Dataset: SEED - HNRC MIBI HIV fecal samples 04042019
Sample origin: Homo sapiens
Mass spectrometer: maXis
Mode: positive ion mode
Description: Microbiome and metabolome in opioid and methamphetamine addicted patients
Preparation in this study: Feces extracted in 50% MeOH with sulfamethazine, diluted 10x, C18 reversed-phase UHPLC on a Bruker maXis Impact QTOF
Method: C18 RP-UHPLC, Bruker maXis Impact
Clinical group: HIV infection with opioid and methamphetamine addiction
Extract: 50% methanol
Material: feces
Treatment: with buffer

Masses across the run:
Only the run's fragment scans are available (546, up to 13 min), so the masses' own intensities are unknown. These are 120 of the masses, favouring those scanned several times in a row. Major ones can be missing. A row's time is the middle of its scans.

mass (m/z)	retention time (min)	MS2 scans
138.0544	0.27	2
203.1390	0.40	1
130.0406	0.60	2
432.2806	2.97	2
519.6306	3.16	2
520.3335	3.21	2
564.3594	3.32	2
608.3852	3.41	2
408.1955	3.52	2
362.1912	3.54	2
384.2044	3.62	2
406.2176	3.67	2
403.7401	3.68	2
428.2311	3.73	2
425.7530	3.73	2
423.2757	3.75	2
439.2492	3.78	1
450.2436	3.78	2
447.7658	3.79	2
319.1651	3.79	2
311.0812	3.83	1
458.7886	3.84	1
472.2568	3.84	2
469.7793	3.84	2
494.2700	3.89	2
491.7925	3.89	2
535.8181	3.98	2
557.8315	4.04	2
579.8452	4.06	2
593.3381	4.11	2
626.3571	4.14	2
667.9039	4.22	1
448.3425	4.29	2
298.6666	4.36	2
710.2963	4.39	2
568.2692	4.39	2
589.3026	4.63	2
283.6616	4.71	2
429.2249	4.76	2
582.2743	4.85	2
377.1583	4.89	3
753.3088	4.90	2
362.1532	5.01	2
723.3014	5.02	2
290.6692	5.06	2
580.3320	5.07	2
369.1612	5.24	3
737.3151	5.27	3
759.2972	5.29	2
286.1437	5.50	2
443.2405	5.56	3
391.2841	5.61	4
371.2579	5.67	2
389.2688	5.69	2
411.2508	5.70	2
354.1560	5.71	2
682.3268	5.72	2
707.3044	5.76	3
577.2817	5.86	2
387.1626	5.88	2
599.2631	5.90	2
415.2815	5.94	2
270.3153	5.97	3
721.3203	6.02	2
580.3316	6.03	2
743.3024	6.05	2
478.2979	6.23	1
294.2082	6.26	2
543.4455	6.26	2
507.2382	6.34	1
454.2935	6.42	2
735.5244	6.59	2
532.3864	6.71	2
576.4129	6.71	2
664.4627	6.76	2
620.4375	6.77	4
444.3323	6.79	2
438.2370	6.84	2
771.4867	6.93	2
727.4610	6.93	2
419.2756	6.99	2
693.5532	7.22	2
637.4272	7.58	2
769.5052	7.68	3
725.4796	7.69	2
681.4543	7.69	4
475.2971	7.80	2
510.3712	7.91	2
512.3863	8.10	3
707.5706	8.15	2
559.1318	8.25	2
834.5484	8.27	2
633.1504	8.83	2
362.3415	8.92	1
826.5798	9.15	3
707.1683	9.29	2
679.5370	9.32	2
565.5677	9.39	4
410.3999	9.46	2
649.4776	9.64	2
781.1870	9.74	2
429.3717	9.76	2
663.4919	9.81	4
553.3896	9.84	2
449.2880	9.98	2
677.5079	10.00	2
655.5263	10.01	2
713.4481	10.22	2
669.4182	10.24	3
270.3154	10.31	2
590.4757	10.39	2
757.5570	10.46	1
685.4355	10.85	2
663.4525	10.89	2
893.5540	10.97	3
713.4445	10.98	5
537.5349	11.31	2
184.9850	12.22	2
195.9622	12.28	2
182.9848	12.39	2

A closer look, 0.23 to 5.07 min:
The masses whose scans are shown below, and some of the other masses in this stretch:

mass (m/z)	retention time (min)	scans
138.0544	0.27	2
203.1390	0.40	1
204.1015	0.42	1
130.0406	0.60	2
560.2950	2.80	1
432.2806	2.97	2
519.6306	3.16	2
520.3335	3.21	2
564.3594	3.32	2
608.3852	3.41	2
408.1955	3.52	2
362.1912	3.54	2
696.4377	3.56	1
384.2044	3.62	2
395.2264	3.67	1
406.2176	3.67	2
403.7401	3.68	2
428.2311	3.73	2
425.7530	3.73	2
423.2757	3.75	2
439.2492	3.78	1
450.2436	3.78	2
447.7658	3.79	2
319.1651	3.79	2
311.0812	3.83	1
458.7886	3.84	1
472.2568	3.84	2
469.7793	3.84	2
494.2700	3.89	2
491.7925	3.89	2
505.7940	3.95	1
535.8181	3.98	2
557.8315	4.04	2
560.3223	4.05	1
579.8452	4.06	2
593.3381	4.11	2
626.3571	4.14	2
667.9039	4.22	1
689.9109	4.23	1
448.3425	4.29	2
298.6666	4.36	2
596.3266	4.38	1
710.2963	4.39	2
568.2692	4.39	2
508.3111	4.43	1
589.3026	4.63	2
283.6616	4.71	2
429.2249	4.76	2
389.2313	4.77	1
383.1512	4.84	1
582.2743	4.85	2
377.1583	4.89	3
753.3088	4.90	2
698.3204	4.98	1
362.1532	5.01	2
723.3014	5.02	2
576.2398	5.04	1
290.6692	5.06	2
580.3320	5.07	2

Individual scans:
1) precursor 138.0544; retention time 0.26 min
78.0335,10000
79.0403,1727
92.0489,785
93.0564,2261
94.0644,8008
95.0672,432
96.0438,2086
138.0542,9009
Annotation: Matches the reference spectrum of Homarine. Formula C7H7NO2, ion [M+H]+, structure C[n+]1ccccc1C(=O)[O-]. Stereochemistry is not determined.
Assigned peaks:
  78.0335: C5H4N+ (C2H4O2 lost)
  92.0489: C6H6N+ (CH2O2 lost)
  93.0564: C6H7N+•
  94.0644: C6H8N+ (CO2 lost)
  138.0542: precursor

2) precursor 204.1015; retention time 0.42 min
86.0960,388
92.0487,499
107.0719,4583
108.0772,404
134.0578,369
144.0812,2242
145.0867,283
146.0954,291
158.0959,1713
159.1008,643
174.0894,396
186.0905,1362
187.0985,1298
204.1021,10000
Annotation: The ion is C12H14NO2+.
Possible structures for C12H13NO2 [M+H]+ (probability):
  Cc1ccc(Cc2ccc(CO)o2)cn1 (in silico) (0.11)
  not listed (0.89)
Assigned peaks:
  92.0487: C6H6N+
  107.0719: C7H9N+•
  144.0812: C10H10N+ (C2H4O2 lost)
  146.0954: C10H12N+ (C2H2O2 lost)
  158.0959: C11H12N+ (CH2O2 lost)
  186.0905: C12H12NO+ (H2O lost)
  187.0985: C12H13NO+•
  204.1021: precursor

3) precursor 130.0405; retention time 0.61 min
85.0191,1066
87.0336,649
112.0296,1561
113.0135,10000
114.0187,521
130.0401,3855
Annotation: Likely 5-Fluorocytosine, Nc1[nH]c(=O)ncc1F (C4H4FN3O, [M+H]+). Class: Diazines.
Possible structures for C4H4FN3O [M+H]+ (probability):
  5-Fluorocytosine, Nc1[nH]c(=O)ncc1F (0.74)
  not listed (0.26)
Assigned peaks:
  85.0191: C3H2FN2+ (CH3NO lost)
  112.0296: C4H3FN3+ (H2O lost)
  113.0135: C4H2FN2O+ (NH3 lost)
  130.0401: precursor

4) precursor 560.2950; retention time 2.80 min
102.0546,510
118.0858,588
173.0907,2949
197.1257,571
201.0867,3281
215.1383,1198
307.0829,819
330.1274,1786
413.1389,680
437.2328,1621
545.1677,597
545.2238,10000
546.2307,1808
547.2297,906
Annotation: Ion formula probably C24H42N5O10+. A better scan would help confirm this. Some main peaks are unassigned, so the spectrum may be mixed.

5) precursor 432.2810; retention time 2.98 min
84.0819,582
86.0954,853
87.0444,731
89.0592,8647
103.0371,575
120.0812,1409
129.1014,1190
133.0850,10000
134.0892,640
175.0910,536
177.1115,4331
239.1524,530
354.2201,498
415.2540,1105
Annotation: Likely Nonaethylene glycol, OCCOCCOCCOCCOCCOCCOCCOCCOCCO (C18H38O10, [M+NH4]+). Class: Organooxygen compounds.
Possible structures for C18H38O10 [M+NH4]+ (probability):
  Nonaethylene glycol, OCCOCCOCCOCCOCCOCCOCCOCCOCCO (0.85)
  not listed (0.15)
Assigned peaks:
  87.0444: C4H7O2+
  89.0592: C4H9O2+ (*CCOCCO)
  133.0850: C6H13O3+ (*CCOCCOCCO)
  177.1115: C8H17O4+ (*CCOCCOCCOCCO)
  415.2540: C18H39O10+ (NH3 lost)

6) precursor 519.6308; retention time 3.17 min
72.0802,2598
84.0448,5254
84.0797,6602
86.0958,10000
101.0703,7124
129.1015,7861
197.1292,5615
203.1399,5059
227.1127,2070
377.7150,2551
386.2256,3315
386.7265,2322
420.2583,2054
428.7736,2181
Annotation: Small ions: 101.0703 C4H9N2O+, 86.0958 C5H12N+, 84.0797 C5H10N+, 84.0448 C4H6NO+, 72.0802 C4H10N+.

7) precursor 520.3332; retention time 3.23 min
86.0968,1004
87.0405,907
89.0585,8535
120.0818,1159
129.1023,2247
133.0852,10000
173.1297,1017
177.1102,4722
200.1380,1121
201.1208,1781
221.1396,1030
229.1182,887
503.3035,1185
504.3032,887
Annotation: Likely undecaethylene glycol, OCCOCCOCCOCCOCCOCCOCCOCCOCCOCCOCCO (C22H46O12, [M+NH4]+). A better scan would help confirm this.
Possible structures for C22H46O12 [M+NH4]+ (probability):
  undecaethylene glycol, OCCOCCOCCOCCOCCOCCOCCOCCOCCOCCOCCO (0.79)
  CCOC(O)COCCOCCOCCOCCOCCOCCOCCOCCOCCO (0.05)
  not listed (0.16)
Assigned peaks:
  89.0585: C4H9O2+ (*CCOCCO)
  133.0852: C6H13O3+ (*CCOCCOCCO)
  221.1396: C13H19NO2+•
  503.3035: C22H47O12+ (NH3 lost)

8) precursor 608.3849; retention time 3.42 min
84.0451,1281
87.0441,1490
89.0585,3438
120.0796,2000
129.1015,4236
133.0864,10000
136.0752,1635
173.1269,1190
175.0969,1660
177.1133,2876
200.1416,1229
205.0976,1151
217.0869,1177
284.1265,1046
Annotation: Ion formula probably C26H58NO14+. A better scan would help confirm this.

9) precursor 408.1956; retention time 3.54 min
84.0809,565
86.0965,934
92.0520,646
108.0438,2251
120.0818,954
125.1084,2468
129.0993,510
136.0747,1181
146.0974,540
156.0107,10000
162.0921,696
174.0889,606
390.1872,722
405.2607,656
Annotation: Ion C20H30N3O4S+, likely [M+H]+ of C20H29N3O4S; structure open. Class: Benzene and substituted derivatives.
Possible structures for C20H29N3O4S [M+H]+ (probability):
  CC(C)CN(CC(O)C(N)C(O)c1ccccc1)S(=O)(=O)c1ccc(N)cc1 (in silico) (0.06)
  CC(C)(O)CN(CC(O)C(N)Cc1ccccc1)S(=O)(=O)c1ccc(N)cc1 (0.06)
  CC(C)CN(CC(O)C(N)Cc1cccc(O)c1)S(=O)(=O)c1ccc(N)cc1 (in silico) (0.05)
  CC(C)CN(CC(O)C(N)Cc1ccccc1O)S(=O)(=O)c1ccc(N)cc1 (in silico) (0.04)
  not listed (0.79)
Assigned peaks:
  84.0809: C5H10N+
  86.0965: C5H12N+
  92.0520: C3H10NS+
  108.0438: C6H6NO+
  136.0747: C8H10NO+
  156.0107: C6H6NO2S+

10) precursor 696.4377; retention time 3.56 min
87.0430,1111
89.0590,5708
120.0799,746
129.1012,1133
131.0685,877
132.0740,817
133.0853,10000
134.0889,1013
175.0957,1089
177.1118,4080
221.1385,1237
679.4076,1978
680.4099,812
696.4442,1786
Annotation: The ion is C30H66NO16+. Class: Organooxygen compounds.
Assigned peaks:
  87.0430: C4H7O2+
  89.0590: C4H9O2+
  133.0853: C6H13O3+
  175.0957: C8H15O4+
  177.1118: C8H17O4+
  221.1385: C10H21O5+
  679.4076: C30H63O16+ (NH3 lost)

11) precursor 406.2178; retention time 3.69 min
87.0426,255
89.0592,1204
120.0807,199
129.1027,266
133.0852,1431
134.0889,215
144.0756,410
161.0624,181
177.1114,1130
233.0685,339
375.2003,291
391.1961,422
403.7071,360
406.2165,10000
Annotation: Small ions: 144.0756 C5H10N3O2+, 120.0807 C8H10N+, 89.0592 C4H9O2+.

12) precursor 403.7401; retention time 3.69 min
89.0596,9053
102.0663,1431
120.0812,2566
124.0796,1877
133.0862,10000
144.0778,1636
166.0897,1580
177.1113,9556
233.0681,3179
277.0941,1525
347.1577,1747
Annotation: Small ions: 133.0862 C6H13O3+, 89.0596 C4H9O2+.

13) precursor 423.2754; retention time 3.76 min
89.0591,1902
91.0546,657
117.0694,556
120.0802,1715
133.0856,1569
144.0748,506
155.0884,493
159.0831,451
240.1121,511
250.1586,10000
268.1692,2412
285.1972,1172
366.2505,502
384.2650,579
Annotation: Ion formula probably C25H35N4O2+. Another ion of the same compound would help confirm this.
Assigned peaks:
  91.0546: C7H7+
  117.0694: C9H9+
  120.0802: C8H10N+
  240.1121: C14H14N3O+
  250.1586: C18H20N+
  268.1692: C18H22NO+
  366.2505: C23H32N3O+ (C2H3NO lost)
  384.2650: C23H34N3O2+ (C2HN lost)

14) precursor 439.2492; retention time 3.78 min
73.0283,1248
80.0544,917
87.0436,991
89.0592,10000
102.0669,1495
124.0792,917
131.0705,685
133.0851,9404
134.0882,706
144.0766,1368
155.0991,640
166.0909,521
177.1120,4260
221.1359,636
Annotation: Small ions: 131.0705 C6H11O3+, 89.0592 C4H9O2+, 87.0436 C4H7O2+, 73.0283 C3H5O2+.

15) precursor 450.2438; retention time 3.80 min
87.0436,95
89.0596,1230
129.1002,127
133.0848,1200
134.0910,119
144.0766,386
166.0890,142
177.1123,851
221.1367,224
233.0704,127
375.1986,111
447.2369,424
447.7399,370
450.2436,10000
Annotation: Small ions: 89.0596 C4H9O2+, 87.0436 C4H7O2+.

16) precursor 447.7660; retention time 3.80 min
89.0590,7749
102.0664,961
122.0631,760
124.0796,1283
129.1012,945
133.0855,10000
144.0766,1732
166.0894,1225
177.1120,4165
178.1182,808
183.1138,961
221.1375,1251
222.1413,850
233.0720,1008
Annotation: Small ions: 133.0855 C6H13O3+, 89.0590 C4H9O2+.

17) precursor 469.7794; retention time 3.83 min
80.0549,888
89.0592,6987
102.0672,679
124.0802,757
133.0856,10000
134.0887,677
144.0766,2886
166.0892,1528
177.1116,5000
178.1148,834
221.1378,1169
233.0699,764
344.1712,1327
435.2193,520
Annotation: Small ions: 133.0856 C6H13O3+, 89.0592 C4H9O2+.

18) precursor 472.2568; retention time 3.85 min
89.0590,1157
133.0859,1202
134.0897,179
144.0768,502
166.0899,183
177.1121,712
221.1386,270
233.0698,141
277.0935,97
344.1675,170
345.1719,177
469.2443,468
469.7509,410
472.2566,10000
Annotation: Small ions: 133.0859 C6H13O3+, 89.0590 C4H9O2+.

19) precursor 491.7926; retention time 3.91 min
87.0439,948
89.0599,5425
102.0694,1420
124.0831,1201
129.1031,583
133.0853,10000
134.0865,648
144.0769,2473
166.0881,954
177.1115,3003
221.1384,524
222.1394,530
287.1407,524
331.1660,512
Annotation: Small ions: 89.0599 C4H9O2+, 87.0439 C4H7O2+.

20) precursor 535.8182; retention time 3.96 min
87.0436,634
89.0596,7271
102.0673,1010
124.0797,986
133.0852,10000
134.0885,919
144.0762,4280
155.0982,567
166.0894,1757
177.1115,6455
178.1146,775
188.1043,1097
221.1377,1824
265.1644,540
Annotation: Small ions: 89.0596 C4H9O2+, 87.0436 C4H7O2+.

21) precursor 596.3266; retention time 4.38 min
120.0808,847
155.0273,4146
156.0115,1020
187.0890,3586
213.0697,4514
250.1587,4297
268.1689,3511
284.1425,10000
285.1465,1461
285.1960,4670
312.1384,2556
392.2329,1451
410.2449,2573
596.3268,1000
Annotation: Ion C32H46N5O4S+, likely [M+H]+ of C32H45N5O4S; structure open. Class: Carboxylic acids and derivatives.
Possible structures for C32H45N5O4S [M+H]+ (probability):
  CC(C)C(NC(=O)N(C)Cc1csc(C(C)(C)O)n1)C(=O)NC(Cc1ccccc1)CC(O)C(N)Cc1ccccc1 (0.55)
  CC(C)C1=NC(CN(C)C(=O)NC(C(=O)NC(Cc2ccccc2)CC(O)C(N)Cc2ccccc2)C(C)C)=CS1=O (0.04)
  CC(C)c1scc(CN(C)C(=O)NC(C(=O)NC(Cc2ccccc2)CC(O)C(N)Cc2ccccc2)C(C)C)[n+]1[O-] (0.03)
  not listed (0.38)
Assigned peaks:
  120.0808: C8H10N+
  155.0273: C6H7N2OS+
  156.0115: C6H6NO2S+
  187.0890: C8H15N2OS+
  213.0697: C17H9+
  285.1960: C18H25N2O+
  312.1384: C22H18NO+
  596.3268: precursor

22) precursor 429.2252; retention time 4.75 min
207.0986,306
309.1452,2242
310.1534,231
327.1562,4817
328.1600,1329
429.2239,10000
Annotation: Ion C23H34NaO6+, likely [M+Na]+ of C23H34O6; structure open.
Possible structures for C23H34O6 [M+Na]+ (probability):
  pravastatin lactone, CCC(C)C(=O)OC1CC(O)C=C2C=CC(C)C(CCC3CC(O)CC(=O)O3)C21 (0.11)
  CCC(C)C(=O)OC1CC=CC2=CC(O)C(C)C(CCC3CC(O)CC(=O)O3)C21 (0.08)
  not listed (0.81)
Assigned peaks:
  207.0986: C10H16NaO3+
  309.1452: C18H22NaO3+
  429.2239: precursor

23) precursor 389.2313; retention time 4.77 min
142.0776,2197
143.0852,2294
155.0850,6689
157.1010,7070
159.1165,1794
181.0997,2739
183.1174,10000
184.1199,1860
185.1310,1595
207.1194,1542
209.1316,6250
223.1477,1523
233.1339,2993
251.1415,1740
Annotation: Ion C23H33O5+, likely [M+H]+ of C23H32O5; structure open.
Possible structures (probability):
  CCC(C)C(=O)OC1CC(O)C=C2C=CC(C)C(CCC3CC=CC(=O)O3)C21 as [M+H]+ (0.04)
  CC(C)CC(=O)OC1CC(O)C=C2C=CC(C)C(CCC3CC(O)CC(=O)O3)C21 as [M+H-H2O]+ (0.03)
  CCC(C)C(=O)OC1C=CC=C2C=CC(C)C(CCC3CC(O)CC(=O)O3)C21 as [M+H]+ (in silico) (0.03)
  not listed (0.90)
Assigned peaks:
  142.0776: C11H10+•
  143.0852: C11H11+
  155.0850: C12H11+
  157.1010: C12H13+
  159.1165: C12H15+
  181.0997: C14H13+
  185.1310: C14H17+
  209.1316: C16H17+
  223.1477: C17H19+

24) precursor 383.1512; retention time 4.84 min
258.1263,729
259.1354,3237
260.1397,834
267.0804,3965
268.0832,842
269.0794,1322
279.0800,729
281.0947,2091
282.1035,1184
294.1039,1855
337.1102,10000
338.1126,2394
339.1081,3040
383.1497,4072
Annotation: Ion C22H24ClN2O2+, likely [M+H]+ of C22H23ClN2O2; structure open. Class: Benzazepines.
Assigned peaks:
  258.1263: C19H16N+
  259.1354: C19H17N+•
  267.0804: C17H14ClN+•
  281.0947: C18H16ClN+•
  282.1035: C18H17ClN+
  294.1039: C19H17ClN+ (C3H7NO2 lost)
  337.1102: C20H18ClN2O+ (C2H6O lost)
  383.1497: precursor

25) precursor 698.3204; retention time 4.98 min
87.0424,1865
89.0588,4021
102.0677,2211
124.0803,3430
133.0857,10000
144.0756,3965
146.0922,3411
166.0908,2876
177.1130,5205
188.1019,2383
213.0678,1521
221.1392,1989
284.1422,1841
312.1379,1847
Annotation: Small ions: 144.0756 C5H10N3O2+, 133.0857 C6H13O3+, 89.0588 C4H9O2+.

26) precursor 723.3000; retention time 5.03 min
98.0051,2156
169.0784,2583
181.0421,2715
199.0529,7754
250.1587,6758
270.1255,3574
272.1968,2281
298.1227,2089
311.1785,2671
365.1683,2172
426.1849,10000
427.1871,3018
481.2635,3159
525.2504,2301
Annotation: Ion C36H47N6O6S2+, likely [M+H]+ of C36H46N6O6S2; structure open. Class: Carboxylic acids and derivatives.
Possible structures for C36H46N6O6S2 [M+H]+ (probability):
  CC(C)c1nc(CN(O)C(=O)NC(C(=O)NC(Cc2ccccc2)CC(O)C(Cc2ccccc2)NC(=O)OCc2cncs2)C(C)C)cs1 (0.22)
  CC(C)C(NC(=O)NCc1csc(C(C)(C)O)n1)C(=O)NC(Cc1ccccc1)CC(O)C(Cc1ccccc1)NC(=O)OCc1cncs1 (in silico) (0.14)
  not listed (0.64)
Assigned peaks:
  98.0051: C4H4NS+
  169.0784: C8H13N2S+
  181.0421: C8H9N2OS+
  272.1968: C13H26N3O3+

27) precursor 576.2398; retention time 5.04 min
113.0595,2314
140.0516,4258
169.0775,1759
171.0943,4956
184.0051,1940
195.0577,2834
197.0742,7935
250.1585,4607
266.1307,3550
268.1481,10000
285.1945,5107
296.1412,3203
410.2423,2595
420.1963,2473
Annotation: Small ions: 113.0595 C6H9O2+.

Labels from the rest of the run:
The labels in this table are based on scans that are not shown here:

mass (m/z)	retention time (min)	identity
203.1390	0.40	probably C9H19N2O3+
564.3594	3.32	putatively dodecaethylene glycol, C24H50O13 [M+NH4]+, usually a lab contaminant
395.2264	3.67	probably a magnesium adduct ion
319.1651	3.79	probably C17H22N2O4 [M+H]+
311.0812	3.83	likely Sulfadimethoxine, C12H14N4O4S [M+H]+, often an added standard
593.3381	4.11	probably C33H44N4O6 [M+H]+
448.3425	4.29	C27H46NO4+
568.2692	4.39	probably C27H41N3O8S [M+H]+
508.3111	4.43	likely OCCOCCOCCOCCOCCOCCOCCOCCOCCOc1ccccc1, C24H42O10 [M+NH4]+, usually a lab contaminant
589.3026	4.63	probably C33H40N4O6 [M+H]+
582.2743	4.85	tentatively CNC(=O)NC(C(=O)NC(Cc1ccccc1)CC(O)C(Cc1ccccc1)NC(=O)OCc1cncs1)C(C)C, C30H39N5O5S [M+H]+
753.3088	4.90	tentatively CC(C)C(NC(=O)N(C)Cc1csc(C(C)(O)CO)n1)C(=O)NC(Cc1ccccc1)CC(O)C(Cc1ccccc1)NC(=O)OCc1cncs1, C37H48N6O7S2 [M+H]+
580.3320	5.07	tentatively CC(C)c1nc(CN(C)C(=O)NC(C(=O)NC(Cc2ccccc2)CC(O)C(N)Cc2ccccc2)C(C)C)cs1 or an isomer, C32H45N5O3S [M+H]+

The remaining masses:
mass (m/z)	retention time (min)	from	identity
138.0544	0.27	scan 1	putatively Homarine, C7H7NO2 [M+H]+
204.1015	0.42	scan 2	C12H14NO2+
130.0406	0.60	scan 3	likely 5-Fluorocytosine, C4H4FN3O [M+H]+
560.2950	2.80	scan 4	tentatively C24H42N5O10+ (the spectrum may be mixed)
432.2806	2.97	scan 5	likely Nonaethylene glycol, C18H38O10 [M+NH4]+, usually a lab contaminant
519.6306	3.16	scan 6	not assigned
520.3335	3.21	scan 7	likely undecaethylene glycol, C22H46O12 [M+NH4]+, usually a lab contaminant
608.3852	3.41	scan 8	tentatively C26H58NO14+, in a PEG-type series, so probably a contaminant
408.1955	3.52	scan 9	probably C20H29N3O4S [M+H]+
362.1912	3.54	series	probably an ethoxylated polymer, one of a series with steps of C2H4O
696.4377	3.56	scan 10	C30H66NO16+, in a PEG-type series, so probably a contaminant
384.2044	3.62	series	probably an ethoxylated polymer, one of a series with steps of C2H4O
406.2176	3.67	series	probably an ethoxylated polymer, one of a series with steps of C2H4O
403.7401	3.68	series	probably an ethoxylated polymer, one of a series with steps of C2H4O
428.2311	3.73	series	probably an ethoxylated polymer, one of a series with steps of C2H4O
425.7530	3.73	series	probably an ethoxylated polymer, one of a series with steps of C2H4O
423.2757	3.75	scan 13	tentatively C25H35N4O2+
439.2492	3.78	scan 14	not assigned
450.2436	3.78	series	probably an ethoxylated polymer, one of a series with steps of C2H4O
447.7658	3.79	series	probably an ethoxylated polymer, one of a series with steps of C2H4O
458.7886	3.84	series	probably an ethoxylated polymer, one of a series with steps of C2H4O
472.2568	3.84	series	probably an ethoxylated polymer, one of a series with steps of C2H4O
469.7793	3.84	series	probably an ethoxylated polymer, one of a series with steps of C2H4O
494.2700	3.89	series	probably an ethoxylated polymer, one of a series with steps of C2H4O
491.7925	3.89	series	probably an ethoxylated polymer, one of a series with steps of C2H4O
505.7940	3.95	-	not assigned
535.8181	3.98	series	probably an ethoxylated polymer, one of a series with steps of C2H4O
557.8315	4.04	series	probably an ethoxylated polymer, one of a series with steps of C2H4O
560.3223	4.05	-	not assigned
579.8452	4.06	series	probably an ethoxylated polymer, one of a series with steps of C2H4O
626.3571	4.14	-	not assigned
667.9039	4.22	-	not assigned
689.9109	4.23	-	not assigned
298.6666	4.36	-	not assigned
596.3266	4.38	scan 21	probably C32H45N5O4S [M+H]+
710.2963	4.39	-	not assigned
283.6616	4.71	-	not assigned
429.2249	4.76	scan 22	probably C23H34O6 [M+Na]+
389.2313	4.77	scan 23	probably C23H32O5 [M+H]+
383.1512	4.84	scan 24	probably C22H23ClN2O2 [M+H]+
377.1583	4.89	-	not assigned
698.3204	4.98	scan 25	not assigned
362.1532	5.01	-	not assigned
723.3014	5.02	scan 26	probably C36H46N6O6S2 [M+H]+
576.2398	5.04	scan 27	not assigned
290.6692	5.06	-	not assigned